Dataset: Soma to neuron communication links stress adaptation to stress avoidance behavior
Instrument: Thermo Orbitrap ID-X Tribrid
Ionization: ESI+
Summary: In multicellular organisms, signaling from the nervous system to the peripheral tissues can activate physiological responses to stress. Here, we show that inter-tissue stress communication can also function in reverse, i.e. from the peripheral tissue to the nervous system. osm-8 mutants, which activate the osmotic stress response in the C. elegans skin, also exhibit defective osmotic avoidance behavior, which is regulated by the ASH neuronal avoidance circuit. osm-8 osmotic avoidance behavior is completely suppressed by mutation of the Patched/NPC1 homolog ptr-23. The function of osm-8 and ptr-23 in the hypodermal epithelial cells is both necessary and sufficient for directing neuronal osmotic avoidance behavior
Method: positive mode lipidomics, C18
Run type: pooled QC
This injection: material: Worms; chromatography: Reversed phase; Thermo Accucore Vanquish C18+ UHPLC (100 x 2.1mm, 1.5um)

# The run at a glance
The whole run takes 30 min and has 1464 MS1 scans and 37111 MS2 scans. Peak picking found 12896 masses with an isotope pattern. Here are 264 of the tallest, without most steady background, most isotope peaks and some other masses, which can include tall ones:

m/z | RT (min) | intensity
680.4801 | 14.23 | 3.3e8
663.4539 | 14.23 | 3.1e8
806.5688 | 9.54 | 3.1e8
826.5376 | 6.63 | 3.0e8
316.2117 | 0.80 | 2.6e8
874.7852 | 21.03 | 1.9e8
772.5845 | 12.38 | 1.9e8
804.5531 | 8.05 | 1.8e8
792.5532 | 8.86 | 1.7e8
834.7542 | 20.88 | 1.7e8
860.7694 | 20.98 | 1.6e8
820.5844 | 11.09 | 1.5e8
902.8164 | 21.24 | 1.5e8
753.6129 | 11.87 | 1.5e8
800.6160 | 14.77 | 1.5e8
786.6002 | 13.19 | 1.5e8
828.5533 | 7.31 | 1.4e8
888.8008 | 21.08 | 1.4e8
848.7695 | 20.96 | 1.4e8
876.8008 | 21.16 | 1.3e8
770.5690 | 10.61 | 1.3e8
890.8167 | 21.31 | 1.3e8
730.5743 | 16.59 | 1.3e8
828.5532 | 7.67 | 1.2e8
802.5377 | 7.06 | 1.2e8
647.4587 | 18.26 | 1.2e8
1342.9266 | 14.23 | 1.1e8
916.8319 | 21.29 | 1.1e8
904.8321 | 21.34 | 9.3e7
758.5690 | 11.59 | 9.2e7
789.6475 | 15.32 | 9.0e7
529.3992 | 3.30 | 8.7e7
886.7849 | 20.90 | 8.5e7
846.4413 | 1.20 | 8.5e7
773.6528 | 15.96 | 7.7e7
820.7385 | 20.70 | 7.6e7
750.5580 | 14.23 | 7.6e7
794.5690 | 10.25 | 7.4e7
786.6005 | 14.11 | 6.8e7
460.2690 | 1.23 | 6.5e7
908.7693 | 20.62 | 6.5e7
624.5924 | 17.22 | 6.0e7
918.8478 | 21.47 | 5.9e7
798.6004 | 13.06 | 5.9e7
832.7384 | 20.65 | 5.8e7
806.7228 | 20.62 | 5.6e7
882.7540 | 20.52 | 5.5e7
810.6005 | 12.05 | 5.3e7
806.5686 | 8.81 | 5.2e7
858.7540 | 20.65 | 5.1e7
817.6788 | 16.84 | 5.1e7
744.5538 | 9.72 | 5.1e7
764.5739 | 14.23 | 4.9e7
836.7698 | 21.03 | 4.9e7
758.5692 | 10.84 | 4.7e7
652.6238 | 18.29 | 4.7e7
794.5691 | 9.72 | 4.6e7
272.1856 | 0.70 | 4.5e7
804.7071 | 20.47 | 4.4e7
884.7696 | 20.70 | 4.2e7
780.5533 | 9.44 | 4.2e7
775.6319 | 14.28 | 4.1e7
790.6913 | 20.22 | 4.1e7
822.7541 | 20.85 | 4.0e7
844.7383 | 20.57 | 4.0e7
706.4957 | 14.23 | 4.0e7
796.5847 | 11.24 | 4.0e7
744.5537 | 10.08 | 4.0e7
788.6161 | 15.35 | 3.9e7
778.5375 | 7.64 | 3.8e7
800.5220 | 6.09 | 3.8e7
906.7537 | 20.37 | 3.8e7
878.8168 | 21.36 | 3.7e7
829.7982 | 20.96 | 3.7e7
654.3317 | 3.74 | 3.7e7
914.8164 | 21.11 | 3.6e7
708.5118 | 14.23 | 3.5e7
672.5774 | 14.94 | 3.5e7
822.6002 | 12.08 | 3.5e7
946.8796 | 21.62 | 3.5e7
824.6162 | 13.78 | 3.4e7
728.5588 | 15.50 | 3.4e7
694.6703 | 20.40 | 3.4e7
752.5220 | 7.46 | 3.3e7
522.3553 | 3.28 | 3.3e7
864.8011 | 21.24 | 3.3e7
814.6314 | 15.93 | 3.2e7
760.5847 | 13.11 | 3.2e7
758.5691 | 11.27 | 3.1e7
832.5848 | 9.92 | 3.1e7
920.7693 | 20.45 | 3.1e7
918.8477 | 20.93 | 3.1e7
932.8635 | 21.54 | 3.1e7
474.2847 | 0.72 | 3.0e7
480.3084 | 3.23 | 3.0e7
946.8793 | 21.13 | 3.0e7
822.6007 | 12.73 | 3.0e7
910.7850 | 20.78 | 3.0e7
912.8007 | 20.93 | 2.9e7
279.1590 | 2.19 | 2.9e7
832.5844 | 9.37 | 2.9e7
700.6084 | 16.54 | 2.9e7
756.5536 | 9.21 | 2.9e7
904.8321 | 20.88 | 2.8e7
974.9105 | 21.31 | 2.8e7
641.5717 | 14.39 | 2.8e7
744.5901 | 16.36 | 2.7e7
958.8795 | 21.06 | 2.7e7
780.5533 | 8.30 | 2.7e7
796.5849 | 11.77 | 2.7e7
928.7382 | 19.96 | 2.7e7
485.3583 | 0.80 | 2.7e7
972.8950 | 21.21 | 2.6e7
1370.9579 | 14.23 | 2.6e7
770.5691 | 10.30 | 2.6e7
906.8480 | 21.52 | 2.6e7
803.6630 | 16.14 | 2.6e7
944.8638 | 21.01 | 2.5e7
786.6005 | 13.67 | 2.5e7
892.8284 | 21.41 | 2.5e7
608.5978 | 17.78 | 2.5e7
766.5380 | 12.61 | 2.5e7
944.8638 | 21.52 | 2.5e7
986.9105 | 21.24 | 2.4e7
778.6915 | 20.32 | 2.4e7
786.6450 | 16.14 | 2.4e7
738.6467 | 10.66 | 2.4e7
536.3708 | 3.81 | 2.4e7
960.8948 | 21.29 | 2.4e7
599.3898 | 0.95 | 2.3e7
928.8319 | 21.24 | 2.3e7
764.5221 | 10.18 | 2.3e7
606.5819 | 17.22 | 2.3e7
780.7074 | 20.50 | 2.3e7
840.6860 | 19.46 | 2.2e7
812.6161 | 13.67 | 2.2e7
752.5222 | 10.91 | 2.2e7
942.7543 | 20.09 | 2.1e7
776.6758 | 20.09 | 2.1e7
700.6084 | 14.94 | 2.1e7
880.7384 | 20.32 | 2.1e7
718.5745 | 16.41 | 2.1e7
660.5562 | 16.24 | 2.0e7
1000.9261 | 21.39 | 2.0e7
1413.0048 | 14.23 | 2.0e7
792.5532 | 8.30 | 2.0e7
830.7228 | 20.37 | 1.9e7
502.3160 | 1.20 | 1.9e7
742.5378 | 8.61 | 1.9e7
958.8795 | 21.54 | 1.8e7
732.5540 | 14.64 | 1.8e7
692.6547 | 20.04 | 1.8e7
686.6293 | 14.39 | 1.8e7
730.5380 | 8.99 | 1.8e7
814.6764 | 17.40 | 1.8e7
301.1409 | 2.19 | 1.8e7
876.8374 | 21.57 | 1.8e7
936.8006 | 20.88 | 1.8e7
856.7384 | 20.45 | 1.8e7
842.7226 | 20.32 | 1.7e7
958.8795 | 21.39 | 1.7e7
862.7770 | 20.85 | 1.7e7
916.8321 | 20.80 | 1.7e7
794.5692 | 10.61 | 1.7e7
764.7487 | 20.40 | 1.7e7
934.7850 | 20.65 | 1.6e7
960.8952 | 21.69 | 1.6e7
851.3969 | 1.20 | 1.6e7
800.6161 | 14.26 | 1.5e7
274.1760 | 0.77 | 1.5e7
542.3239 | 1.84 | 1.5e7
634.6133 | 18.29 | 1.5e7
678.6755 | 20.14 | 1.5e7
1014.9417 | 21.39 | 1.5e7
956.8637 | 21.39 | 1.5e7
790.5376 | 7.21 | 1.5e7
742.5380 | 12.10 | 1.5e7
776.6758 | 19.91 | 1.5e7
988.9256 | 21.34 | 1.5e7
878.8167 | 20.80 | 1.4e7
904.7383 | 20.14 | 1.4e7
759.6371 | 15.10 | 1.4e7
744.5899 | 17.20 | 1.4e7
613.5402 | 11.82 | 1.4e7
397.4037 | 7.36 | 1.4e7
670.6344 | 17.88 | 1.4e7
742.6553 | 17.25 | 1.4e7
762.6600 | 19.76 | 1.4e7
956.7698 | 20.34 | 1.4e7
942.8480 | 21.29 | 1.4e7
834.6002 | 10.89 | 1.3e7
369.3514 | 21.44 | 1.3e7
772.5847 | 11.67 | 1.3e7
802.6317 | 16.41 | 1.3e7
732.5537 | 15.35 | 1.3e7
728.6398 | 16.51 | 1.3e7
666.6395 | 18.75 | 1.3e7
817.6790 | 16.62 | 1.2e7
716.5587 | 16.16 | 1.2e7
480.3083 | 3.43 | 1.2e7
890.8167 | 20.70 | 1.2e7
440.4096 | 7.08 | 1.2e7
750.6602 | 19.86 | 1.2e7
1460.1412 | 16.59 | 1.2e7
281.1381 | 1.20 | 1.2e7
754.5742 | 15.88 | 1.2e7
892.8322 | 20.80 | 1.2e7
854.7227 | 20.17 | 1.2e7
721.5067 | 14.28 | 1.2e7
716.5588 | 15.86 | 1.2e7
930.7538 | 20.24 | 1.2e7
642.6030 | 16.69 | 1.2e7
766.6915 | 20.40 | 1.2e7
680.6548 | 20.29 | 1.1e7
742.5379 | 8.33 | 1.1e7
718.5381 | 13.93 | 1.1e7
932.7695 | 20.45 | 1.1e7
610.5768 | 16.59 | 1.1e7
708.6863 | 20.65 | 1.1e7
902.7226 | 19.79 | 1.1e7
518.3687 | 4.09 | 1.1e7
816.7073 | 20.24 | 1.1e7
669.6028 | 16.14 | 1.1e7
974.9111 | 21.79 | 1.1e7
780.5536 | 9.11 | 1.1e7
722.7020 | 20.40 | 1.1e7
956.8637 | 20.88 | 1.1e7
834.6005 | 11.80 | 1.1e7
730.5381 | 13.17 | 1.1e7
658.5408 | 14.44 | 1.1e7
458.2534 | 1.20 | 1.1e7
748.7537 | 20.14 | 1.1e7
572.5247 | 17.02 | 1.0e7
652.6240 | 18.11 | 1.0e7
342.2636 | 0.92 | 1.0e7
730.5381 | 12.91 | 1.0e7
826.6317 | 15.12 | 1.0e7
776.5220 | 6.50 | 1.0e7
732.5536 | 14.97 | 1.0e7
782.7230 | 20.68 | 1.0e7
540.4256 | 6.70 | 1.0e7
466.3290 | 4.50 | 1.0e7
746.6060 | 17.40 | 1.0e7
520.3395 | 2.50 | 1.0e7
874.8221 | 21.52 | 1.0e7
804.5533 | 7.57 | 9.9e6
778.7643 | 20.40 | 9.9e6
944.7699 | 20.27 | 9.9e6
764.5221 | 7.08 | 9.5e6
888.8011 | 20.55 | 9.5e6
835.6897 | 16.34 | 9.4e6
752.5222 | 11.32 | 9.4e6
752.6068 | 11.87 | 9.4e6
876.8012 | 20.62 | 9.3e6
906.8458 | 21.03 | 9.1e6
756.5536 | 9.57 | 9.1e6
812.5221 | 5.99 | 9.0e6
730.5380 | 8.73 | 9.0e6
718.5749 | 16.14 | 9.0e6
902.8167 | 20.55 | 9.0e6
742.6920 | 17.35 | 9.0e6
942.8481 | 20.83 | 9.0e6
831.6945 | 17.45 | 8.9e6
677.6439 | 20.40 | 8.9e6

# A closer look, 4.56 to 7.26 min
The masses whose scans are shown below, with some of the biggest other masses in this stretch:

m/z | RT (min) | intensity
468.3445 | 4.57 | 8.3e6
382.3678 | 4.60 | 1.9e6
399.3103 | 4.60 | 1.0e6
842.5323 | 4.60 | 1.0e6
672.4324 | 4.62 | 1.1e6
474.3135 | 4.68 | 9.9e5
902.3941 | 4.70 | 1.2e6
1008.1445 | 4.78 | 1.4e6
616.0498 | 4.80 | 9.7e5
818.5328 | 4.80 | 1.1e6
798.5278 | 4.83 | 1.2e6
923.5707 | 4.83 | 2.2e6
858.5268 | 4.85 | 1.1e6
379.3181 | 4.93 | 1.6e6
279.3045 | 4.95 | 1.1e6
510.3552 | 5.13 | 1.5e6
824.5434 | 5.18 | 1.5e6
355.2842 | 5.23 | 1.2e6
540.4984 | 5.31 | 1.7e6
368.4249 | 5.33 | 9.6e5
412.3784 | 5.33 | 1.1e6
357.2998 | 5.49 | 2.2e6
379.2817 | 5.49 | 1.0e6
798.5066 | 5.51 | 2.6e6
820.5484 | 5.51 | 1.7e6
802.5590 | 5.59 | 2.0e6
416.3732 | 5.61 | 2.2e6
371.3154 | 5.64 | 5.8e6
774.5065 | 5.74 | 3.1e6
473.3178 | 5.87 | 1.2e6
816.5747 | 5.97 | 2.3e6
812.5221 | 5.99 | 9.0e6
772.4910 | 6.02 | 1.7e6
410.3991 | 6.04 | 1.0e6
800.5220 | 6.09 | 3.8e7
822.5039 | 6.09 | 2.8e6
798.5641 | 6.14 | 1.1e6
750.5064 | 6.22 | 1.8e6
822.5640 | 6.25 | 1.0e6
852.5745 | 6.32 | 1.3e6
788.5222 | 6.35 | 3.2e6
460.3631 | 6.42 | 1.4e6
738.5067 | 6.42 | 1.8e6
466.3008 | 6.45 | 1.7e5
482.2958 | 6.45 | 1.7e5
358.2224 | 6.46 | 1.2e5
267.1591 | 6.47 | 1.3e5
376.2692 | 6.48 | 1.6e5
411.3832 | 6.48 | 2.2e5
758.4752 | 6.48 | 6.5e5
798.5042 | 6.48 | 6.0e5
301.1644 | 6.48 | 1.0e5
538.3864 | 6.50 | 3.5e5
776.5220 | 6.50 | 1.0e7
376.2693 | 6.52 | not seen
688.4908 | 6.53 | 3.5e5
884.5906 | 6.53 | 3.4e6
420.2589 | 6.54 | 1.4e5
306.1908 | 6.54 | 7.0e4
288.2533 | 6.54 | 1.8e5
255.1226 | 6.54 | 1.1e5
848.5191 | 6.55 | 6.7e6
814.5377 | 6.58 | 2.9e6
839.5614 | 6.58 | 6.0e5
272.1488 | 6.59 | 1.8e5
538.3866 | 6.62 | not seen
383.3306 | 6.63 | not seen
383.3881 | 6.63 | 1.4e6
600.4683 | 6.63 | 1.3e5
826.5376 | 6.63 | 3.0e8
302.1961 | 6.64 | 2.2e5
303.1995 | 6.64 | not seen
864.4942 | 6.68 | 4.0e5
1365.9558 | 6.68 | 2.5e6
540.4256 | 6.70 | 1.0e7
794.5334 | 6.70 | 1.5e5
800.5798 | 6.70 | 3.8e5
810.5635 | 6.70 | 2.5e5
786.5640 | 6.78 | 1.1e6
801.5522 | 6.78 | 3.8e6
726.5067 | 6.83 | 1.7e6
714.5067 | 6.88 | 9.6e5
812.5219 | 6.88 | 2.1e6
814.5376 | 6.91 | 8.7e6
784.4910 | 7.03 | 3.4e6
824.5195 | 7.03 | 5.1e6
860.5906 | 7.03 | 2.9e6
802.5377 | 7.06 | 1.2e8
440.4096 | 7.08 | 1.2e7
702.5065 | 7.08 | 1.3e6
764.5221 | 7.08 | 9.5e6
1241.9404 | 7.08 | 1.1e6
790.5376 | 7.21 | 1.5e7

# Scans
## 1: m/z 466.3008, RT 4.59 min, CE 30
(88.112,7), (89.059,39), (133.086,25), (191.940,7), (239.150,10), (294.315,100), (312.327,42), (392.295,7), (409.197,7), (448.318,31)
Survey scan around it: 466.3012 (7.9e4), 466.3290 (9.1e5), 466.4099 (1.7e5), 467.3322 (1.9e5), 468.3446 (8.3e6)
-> Candidate ion formulas, none certain: C22H44NO9+, score 0.65. Under C22H44NO9+: fragments: 133.086 C6H13O3+, 89.059 C4H9O2+. The spectrum may be mixed.

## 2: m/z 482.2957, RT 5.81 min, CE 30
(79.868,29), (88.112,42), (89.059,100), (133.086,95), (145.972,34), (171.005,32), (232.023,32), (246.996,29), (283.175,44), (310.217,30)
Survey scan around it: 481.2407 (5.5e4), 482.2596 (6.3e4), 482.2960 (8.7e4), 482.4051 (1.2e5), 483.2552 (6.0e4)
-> Ion formula C22H44NO10+; adduct and structure open. A better scan would help confirm this. Estimated probability 0.96. The spectrum may be mixed.
Assigned peaks: 89.059: C4H9O2+; 133.086: C6H13O3+; 283.175: C12H27O7+

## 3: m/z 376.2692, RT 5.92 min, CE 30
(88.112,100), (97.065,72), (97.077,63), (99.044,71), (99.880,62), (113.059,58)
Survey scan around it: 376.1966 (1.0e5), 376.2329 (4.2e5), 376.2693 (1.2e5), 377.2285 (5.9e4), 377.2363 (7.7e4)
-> Best ion formula, uncertain: C19H38NO6+. Estimated probability 0.68. The spectrum may be mixed.
Assigned peaks: 88.112: C5H14N+; 97.065: C6H9O+; 99.044: C5H7O2+; 113.059: C6H9O2+

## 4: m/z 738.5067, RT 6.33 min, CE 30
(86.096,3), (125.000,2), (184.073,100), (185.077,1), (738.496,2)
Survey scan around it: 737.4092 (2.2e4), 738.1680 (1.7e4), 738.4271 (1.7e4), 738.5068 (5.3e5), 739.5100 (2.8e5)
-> C41H73NO8P+; most likely C41H72NO8P as [M+H]+. No structure assigned. Estimated probability 0.99. Likely class: Glycerophospholipids.
Assigned peaks: 184.073: C5H15NO4P+

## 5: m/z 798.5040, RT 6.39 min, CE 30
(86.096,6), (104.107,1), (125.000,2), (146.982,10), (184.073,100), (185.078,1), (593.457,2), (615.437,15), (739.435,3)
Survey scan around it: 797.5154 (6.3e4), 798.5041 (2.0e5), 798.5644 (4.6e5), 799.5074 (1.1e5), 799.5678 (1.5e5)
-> Ion formula C44H74NNaO8P+; adduct and structure open. Estimated probability 0.97. Likely class: Glycerophospholipids.
Assigned peaks: 86.096: C5H12N+; 146.982: C2H5NaO4P+

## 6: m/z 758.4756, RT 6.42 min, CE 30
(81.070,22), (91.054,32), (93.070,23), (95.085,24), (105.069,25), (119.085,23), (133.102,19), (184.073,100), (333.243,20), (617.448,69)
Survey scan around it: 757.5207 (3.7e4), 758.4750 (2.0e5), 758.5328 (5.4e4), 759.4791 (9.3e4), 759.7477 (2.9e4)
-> Ion formula C43H69NO8P+; adduct and structure open. Estimated probability 1.00. Likely class: Glycerophospholipids.
Assigned peaks: 81.070: C6H9+; 91.054: C7H7+; 93.070: C7H9+; 95.085: C7H11+; 105.069: C8H9+; 119.085: C9H11+; 133.102: C10H13+; 184.073: C5H15NO4P+; 333.243: C21H33O3+

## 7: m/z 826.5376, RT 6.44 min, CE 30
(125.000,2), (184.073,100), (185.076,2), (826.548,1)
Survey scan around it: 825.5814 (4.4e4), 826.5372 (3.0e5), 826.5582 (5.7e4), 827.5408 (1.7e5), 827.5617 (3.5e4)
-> [M+H]+ of PC 40:10, C48H76NO8P. Estimated probability 0.99.
Assigned peaks: 184.073: C5H15NO4P+

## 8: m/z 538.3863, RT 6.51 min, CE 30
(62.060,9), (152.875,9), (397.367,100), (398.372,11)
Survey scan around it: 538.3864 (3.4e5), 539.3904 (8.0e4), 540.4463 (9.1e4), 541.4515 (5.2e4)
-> Ion formula C27H57NO7P+; adduct and structure open. Estimated probability 0.99. Likely class: Glycerophospholipids.
Assigned peaks: 62.060: C2H8NO+; 397.367: C25H49O3+

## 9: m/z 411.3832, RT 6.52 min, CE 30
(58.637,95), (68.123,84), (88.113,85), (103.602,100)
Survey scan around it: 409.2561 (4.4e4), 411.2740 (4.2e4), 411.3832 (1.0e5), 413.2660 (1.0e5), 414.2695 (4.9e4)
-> Best ion formula, uncertain: C26H51O3+. A better scan would help confirm this. Much of the strong signal is not assigned to this ion.

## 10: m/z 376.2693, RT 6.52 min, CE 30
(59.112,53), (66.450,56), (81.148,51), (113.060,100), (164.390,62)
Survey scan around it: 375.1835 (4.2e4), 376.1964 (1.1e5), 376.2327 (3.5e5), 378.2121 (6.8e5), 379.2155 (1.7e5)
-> Best ion formula, uncertain: C19H38NO6+. A better scan would help confirm this. Much of the strong signal is not assigned to this ion.

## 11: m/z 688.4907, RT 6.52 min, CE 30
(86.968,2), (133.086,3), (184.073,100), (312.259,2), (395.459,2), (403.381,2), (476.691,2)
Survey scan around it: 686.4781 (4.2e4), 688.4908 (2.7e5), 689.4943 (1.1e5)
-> Best ion formula, uncertain: C37H71NO8P+. Estimated probability 0.85. Likely class: Glycerophospholipids.
Assigned peaks: 184.073: C5H15NO4P+

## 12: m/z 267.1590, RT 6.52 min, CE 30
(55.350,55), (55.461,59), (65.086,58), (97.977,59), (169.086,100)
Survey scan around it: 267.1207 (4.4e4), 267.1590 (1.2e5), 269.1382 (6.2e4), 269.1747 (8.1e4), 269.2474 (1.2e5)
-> Best ion formula, uncertain: C15H23O4+. Much of the strong signal is not assigned to this ion.

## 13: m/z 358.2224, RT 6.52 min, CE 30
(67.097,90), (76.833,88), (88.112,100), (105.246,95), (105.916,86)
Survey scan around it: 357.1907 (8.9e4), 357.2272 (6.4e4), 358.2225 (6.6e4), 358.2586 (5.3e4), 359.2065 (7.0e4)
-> Best ion formula, uncertain: C18H32NO6+. Another ion of the same compound would help confirm this. Much of the strong signal is not assigned to this ion. The spectrum may be mixed.

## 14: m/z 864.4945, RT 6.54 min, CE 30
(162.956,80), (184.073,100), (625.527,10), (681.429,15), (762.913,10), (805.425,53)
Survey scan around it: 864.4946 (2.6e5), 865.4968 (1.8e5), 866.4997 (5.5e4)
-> Appears at about the same time as scan 7, and together they fit one molecule, C48H76NO8P, as [M+H]+ there and [M+K]+ here. Likely the lipid PC 40:10 (C48H76NO8P, [M+K]+). Another ion of the same compound would help confirm this. Estimated probability 0.84.
Assigned peaks: 162.956: C2H5KO4P+

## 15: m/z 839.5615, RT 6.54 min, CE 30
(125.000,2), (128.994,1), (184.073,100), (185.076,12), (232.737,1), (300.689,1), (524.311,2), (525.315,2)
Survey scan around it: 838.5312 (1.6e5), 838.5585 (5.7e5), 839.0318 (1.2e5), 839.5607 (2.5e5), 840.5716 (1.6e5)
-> Ion formula C46H81NO10P+; adduct and structure open. The selected precursor is its M+1 isotope peak. Estimated probability 0.96.

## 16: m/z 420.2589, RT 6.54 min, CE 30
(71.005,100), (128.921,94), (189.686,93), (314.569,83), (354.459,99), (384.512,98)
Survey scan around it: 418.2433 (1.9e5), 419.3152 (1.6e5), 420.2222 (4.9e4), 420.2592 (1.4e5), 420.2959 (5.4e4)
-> Best ion formula, uncertain: C20H38NO8+. A better scan would help confirm this. Much of the strong signal is not assigned to this ion.

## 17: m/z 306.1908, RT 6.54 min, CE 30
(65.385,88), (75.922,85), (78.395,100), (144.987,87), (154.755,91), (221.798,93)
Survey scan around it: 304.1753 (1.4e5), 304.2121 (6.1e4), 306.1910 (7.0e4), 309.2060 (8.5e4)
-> Best ion formula, uncertain: C14H28NO6+. A better scan would help confirm this. Much of the strong signal is not assigned to this ion.

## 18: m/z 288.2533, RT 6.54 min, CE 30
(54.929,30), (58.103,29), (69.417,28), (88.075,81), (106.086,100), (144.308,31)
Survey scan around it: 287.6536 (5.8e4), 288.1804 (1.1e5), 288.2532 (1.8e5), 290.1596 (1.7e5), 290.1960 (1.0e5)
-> C16H34NO3+; most likely C16H33NO3 as [M+H]+. No structure assigned. Estimated probability 0.73.
Ranked candidates for C16H33NO3 [M+H]+: Lauryl diethanolamide, CCCCCCCCCCCC(=O)N(CCO)CCO: 32%; something else: 68%
Assigned peaks: 88.075: C4H10NO+; 106.086: C4H12NO2+

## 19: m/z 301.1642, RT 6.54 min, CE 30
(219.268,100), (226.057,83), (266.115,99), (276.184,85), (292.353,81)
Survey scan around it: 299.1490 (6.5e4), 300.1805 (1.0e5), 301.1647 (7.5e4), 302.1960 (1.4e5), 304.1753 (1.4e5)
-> Best ion formula, uncertain: C15H25O6+. Another ion of the same compound would help confirm this. Much of the strong signal is not assigned to this ion.

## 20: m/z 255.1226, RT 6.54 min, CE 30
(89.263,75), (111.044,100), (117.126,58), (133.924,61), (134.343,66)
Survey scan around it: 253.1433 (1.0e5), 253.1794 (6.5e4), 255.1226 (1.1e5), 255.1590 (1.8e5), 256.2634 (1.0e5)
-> Best ion formula, uncertain: C13H19O5+. A better scan would help confirm this. Much of the strong signal is not assigned to this ion. The spectrum may be mixed.

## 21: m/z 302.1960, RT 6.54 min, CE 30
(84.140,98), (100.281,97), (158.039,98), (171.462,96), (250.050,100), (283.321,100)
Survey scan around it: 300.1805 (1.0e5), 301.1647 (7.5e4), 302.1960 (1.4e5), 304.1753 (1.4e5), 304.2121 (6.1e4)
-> Best ion formula, uncertain: C15H28NO5+. A better scan would help confirm this. Much of the strong signal is not assigned to this ion.

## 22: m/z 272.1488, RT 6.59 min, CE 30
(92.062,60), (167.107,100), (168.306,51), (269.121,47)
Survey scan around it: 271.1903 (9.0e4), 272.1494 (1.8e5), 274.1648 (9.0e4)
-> C13H22NO5+; most likely C13H18O5 as [M+NH4]+. No structure assigned. A better scan would help confirm this. Estimated probability 0.86.
Assigned peaks: 92.062: C7H8+•; 167.107: C10H15O2+

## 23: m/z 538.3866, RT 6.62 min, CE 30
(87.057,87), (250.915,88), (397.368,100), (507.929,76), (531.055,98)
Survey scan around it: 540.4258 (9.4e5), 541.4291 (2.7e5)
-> [M+H]+ of LPE 22:0, C27H56NO7P (rule-based lipid annotation). Branching and the place of the chain on the backbone are not determined.
Assigned peaks: 397.368: C25H49O3+

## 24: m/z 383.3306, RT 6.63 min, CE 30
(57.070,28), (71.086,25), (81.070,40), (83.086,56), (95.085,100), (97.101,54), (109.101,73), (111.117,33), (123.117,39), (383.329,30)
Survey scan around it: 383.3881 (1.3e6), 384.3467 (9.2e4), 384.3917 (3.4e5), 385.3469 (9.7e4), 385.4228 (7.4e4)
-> Best ion formula, uncertain: C27H43O+. Estimated probability 0.83.
Assigned peaks: 57.070: C4H9+; 71.086: C5H11+; 81.070: C6H9+; 83.086: C6H11+; 95.085: C7H11+; 97.101: C7H13+; 109.101: C8H13+; 111.117: C8H15+; 123.117: C9H15+; 383.329: C27H43O+ precursor

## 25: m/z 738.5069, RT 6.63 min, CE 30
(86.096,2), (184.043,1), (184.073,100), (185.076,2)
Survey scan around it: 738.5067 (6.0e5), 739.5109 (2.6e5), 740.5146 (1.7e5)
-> C41H73NO8P+; most likely C41H72NO8P as [M+H]+. No structure assigned. Estimated probability 0.99. Likely class: Glycerophospholipids.
Assigned peaks: 184.073: C5H15NO4P+

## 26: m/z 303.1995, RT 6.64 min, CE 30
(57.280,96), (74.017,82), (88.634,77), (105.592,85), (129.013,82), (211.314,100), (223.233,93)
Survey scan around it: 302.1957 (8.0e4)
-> Best ion formula, uncertain: C15H28NO5+. The selected precursor is its M+1 isotope peak.

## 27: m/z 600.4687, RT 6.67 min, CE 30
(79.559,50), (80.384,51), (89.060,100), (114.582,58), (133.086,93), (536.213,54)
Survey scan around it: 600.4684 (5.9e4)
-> [M+NH4]+ of C30H62O10; a weak lead is Polidocanol, CCCCCCCCCCCCOCCOCCOCCOCCOCCOCCOCCOCCOCCO or something close to it. Much of the strong signal is not assigned to this ion.

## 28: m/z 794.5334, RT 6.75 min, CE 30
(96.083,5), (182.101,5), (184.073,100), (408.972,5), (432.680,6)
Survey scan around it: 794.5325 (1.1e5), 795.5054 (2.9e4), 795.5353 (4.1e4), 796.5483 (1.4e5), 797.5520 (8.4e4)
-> C44H77NO9P+; most likely C44H76NO9P as [M+H]+. No structure assigned. Estimated probability 0.72.
Assigned peaks: 182.101: C6H16NO5+; 184.073: C5H15NO4P+

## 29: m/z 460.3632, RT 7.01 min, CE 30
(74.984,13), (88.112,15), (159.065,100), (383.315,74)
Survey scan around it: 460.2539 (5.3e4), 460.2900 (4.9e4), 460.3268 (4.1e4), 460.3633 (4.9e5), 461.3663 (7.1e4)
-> Best ion formula, uncertain: C25H50NO6+.
Assigned peaks: 159.065: C7H11O4+; 383.315: C23H43O4+ (loss of C2H7NO2)

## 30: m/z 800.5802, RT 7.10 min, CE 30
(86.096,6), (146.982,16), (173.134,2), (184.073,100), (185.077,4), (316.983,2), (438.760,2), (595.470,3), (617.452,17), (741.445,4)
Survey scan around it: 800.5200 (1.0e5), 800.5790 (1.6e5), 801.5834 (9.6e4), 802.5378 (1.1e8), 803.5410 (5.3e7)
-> C44H83NO9P+; most likely C44H82NO9P as [M+H]+. No structure assigned. Estimated probability 0.74.
Assigned peaks: 86.096: C5H12N+; 184.073: C5H15NO4P+; 617.452: C34H66O7P+

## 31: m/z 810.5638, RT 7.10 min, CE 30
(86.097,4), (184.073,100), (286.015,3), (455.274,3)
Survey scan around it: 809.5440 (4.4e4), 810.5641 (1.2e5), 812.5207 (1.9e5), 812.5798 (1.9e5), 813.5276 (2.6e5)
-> Best ion formula, uncertain: C45H81NO9P+.
Assigned peaks: 184.073: C5H15NO4P+

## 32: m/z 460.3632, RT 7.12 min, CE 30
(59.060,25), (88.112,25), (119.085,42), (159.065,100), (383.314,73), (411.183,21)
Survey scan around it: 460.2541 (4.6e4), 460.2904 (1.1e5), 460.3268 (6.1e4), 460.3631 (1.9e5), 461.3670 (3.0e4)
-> Ion formula C25H50NO6+; adduct and structure open. Estimated probability 0.96.
Assigned peaks: 119.085: C9H11+; 159.065: C7H11O4+; 383.314: C23H43O4+ (loss of C2H7NO2)

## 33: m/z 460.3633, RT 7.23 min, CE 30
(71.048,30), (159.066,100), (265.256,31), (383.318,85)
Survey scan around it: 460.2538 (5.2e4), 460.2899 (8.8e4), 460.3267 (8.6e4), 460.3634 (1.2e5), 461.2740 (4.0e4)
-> Best ion formula, uncertain: C25H50NO6+. The spectrum may be mixed.
Assigned peaks: 71.048: C4H7O+; 159.066: C7H11O4+

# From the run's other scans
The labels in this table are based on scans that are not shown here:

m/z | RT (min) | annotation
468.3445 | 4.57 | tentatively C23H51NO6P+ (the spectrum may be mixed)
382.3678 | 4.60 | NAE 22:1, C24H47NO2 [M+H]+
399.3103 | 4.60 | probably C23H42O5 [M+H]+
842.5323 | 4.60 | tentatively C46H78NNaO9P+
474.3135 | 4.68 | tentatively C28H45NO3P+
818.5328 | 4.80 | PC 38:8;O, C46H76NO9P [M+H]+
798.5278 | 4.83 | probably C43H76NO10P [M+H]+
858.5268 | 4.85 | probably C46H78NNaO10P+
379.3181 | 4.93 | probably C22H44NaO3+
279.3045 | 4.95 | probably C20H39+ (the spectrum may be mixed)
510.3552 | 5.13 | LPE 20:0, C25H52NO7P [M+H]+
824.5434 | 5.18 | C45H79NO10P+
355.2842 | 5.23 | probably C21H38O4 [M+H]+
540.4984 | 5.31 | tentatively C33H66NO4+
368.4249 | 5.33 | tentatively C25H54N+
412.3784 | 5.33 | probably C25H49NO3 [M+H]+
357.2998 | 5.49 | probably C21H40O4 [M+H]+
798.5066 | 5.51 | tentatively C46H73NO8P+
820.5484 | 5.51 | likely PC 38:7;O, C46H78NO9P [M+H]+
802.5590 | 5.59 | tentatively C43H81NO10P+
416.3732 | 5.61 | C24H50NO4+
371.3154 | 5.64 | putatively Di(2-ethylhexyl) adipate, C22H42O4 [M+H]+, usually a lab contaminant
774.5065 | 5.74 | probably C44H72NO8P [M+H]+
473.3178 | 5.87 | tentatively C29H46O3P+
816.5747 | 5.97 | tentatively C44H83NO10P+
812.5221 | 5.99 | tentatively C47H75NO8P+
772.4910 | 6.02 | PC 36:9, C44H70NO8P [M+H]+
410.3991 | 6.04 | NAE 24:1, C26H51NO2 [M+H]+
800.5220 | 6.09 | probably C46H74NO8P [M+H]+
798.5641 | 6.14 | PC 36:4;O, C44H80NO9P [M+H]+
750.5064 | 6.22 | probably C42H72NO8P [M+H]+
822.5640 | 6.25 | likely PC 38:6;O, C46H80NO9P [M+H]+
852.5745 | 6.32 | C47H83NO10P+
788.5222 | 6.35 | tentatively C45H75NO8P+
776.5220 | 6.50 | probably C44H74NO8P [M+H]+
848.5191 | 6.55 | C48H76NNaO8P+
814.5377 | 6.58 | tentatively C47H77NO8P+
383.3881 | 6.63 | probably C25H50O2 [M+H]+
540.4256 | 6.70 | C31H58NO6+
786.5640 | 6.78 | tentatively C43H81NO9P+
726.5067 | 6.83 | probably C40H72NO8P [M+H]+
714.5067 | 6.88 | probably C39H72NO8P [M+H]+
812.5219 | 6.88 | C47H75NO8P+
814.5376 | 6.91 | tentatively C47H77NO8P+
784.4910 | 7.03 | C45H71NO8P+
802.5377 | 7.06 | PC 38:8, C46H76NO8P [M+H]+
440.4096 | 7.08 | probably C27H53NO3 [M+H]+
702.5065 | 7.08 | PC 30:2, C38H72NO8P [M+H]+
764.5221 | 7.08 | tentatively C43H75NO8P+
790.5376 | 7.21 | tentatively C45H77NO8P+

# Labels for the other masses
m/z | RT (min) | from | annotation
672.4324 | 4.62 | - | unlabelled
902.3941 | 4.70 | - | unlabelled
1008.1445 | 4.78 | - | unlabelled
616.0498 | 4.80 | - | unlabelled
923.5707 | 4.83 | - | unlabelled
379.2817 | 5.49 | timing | probably [M+Na]+ of the molecule that gives 357.2998 (C21H40O4)
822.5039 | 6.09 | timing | probably [M+Na]+ of the molecule that gives 800.5220 (C46H74NO8P)
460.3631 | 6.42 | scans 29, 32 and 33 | tentatively C25H50NO6+
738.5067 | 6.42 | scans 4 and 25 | probably C41H72NO8P [M+H]+
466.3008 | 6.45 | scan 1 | unlabelled
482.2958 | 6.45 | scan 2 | probably C22H44NO10+ (the spectrum may be mixed)
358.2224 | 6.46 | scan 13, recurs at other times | tentatively C18H32NO6+ (the spectrum may be mixed) (perhaps background, or a peak's tail)
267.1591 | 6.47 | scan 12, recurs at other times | tentatively C15H23O4+ (the spectrum may be mixed) (perhaps background, or a peak's tail)
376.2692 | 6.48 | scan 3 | tentatively C19H38NO6+ (the spectrum may be mixed)
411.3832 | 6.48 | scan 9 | tentatively C26H51O3+ (the spectrum may be mixed)
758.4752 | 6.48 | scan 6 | C43H69NO8P+
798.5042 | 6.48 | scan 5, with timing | probably [M+Na]+ of the molecule that gives 776.5220 (C44H74NO8P)
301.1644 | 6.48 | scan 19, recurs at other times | tentatively C15H25O6+ (the spectrum may be mixed) (perhaps background, or a peak's tail)
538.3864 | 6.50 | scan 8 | C27H57NO7P+
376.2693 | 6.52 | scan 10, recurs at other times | tentatively C19H38NO6+ (the spectrum may be mixed) (not in the survey scan, so doubtful) (perhaps background, or a peak's tail)
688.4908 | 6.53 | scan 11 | tentatively C37H71NO8P+
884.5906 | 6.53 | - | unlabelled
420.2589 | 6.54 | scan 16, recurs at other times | tentatively C20H38NO8+ (the spectrum may be mixed) (perhaps background, or a peak's tail)
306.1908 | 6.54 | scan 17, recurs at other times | tentatively C14H28NO6+ (the spectrum may be mixed) (perhaps background, or a peak's tail)
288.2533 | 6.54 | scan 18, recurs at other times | probably C16H33NO3 [M+H]+ (perhaps background, or a peak's tail)
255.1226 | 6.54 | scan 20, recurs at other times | tentatively C13H19O5+ (the spectrum may be mixed) (perhaps background, or a peak's tail)
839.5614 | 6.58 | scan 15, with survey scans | probably an isotope peak of 838.5582
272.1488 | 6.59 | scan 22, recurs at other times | probably C13H18O5 [M+NH4]+ (perhaps background, or a peak's tail)
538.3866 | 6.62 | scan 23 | LPE 22:0, C27H56NO7P [M+H]+ (not in the survey scan, so doubtful)
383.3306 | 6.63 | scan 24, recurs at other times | tentatively C27H43O+ (not in the survey scan, so doubtful) (perhaps background, or a peak's tail)
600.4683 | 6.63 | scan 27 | tentatively Polidocanol or an isomer, C30H62O10 [M+NH4]+ (the spectrum may be mixed), usually a lab contaminant
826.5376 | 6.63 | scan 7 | PC 40:10, C48H76NO8P [M+H]+
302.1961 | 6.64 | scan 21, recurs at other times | tentatively C15H28NO5+ (the spectrum may be mixed) (perhaps background, or a peak's tail)
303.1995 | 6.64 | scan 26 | perhaps an isotope peak of C15H28NO5+ (not in the survey scan, so doubtful)
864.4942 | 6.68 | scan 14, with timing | probably [M+K]+ of the molecule that gives 826.5376 (PC 40:10)
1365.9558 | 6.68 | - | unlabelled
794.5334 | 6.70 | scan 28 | probably C44H76NO9P [M+H]+
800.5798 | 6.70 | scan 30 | probably C44H82NO9P [M+H]+
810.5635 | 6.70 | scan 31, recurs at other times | tentatively C45H81NO9P+ (perhaps background, or a peak's tail)
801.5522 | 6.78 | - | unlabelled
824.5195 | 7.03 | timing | probably [M+Na]+ of the molecule that gives 802.5377 (PC 38:8)
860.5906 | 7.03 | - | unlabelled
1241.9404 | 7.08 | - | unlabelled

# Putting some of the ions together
- At 5.49 min, 2 masses probably come from one molecule, C21H40O4: 357.2998 [M+H]+ and 379.2817 [M+Na]+.
- At 6.09 min, 2 masses probably come from one molecule, C46H74NO8P: 800.5220 [M+H]+ and 822.5039 [M+Na]+.
- At 6.50 min, 2 masses probably come from one molecule, C44H74NO8P: 776.5220 [M+H]+ and 798.5042 [M+Na]+.
- At 6.63 min, 2 masses probably come from one molecule, PC 40:10 (C48H76NO8P): 826.5376 [M+H]+ and 864.4942 [M+K]+.
- At 7.06 min, 2 masses probably come from one molecule, PC 38:8 (C46H76NO8P): 802.5377 [M+H]+ and 824.5195 [M+Na]+.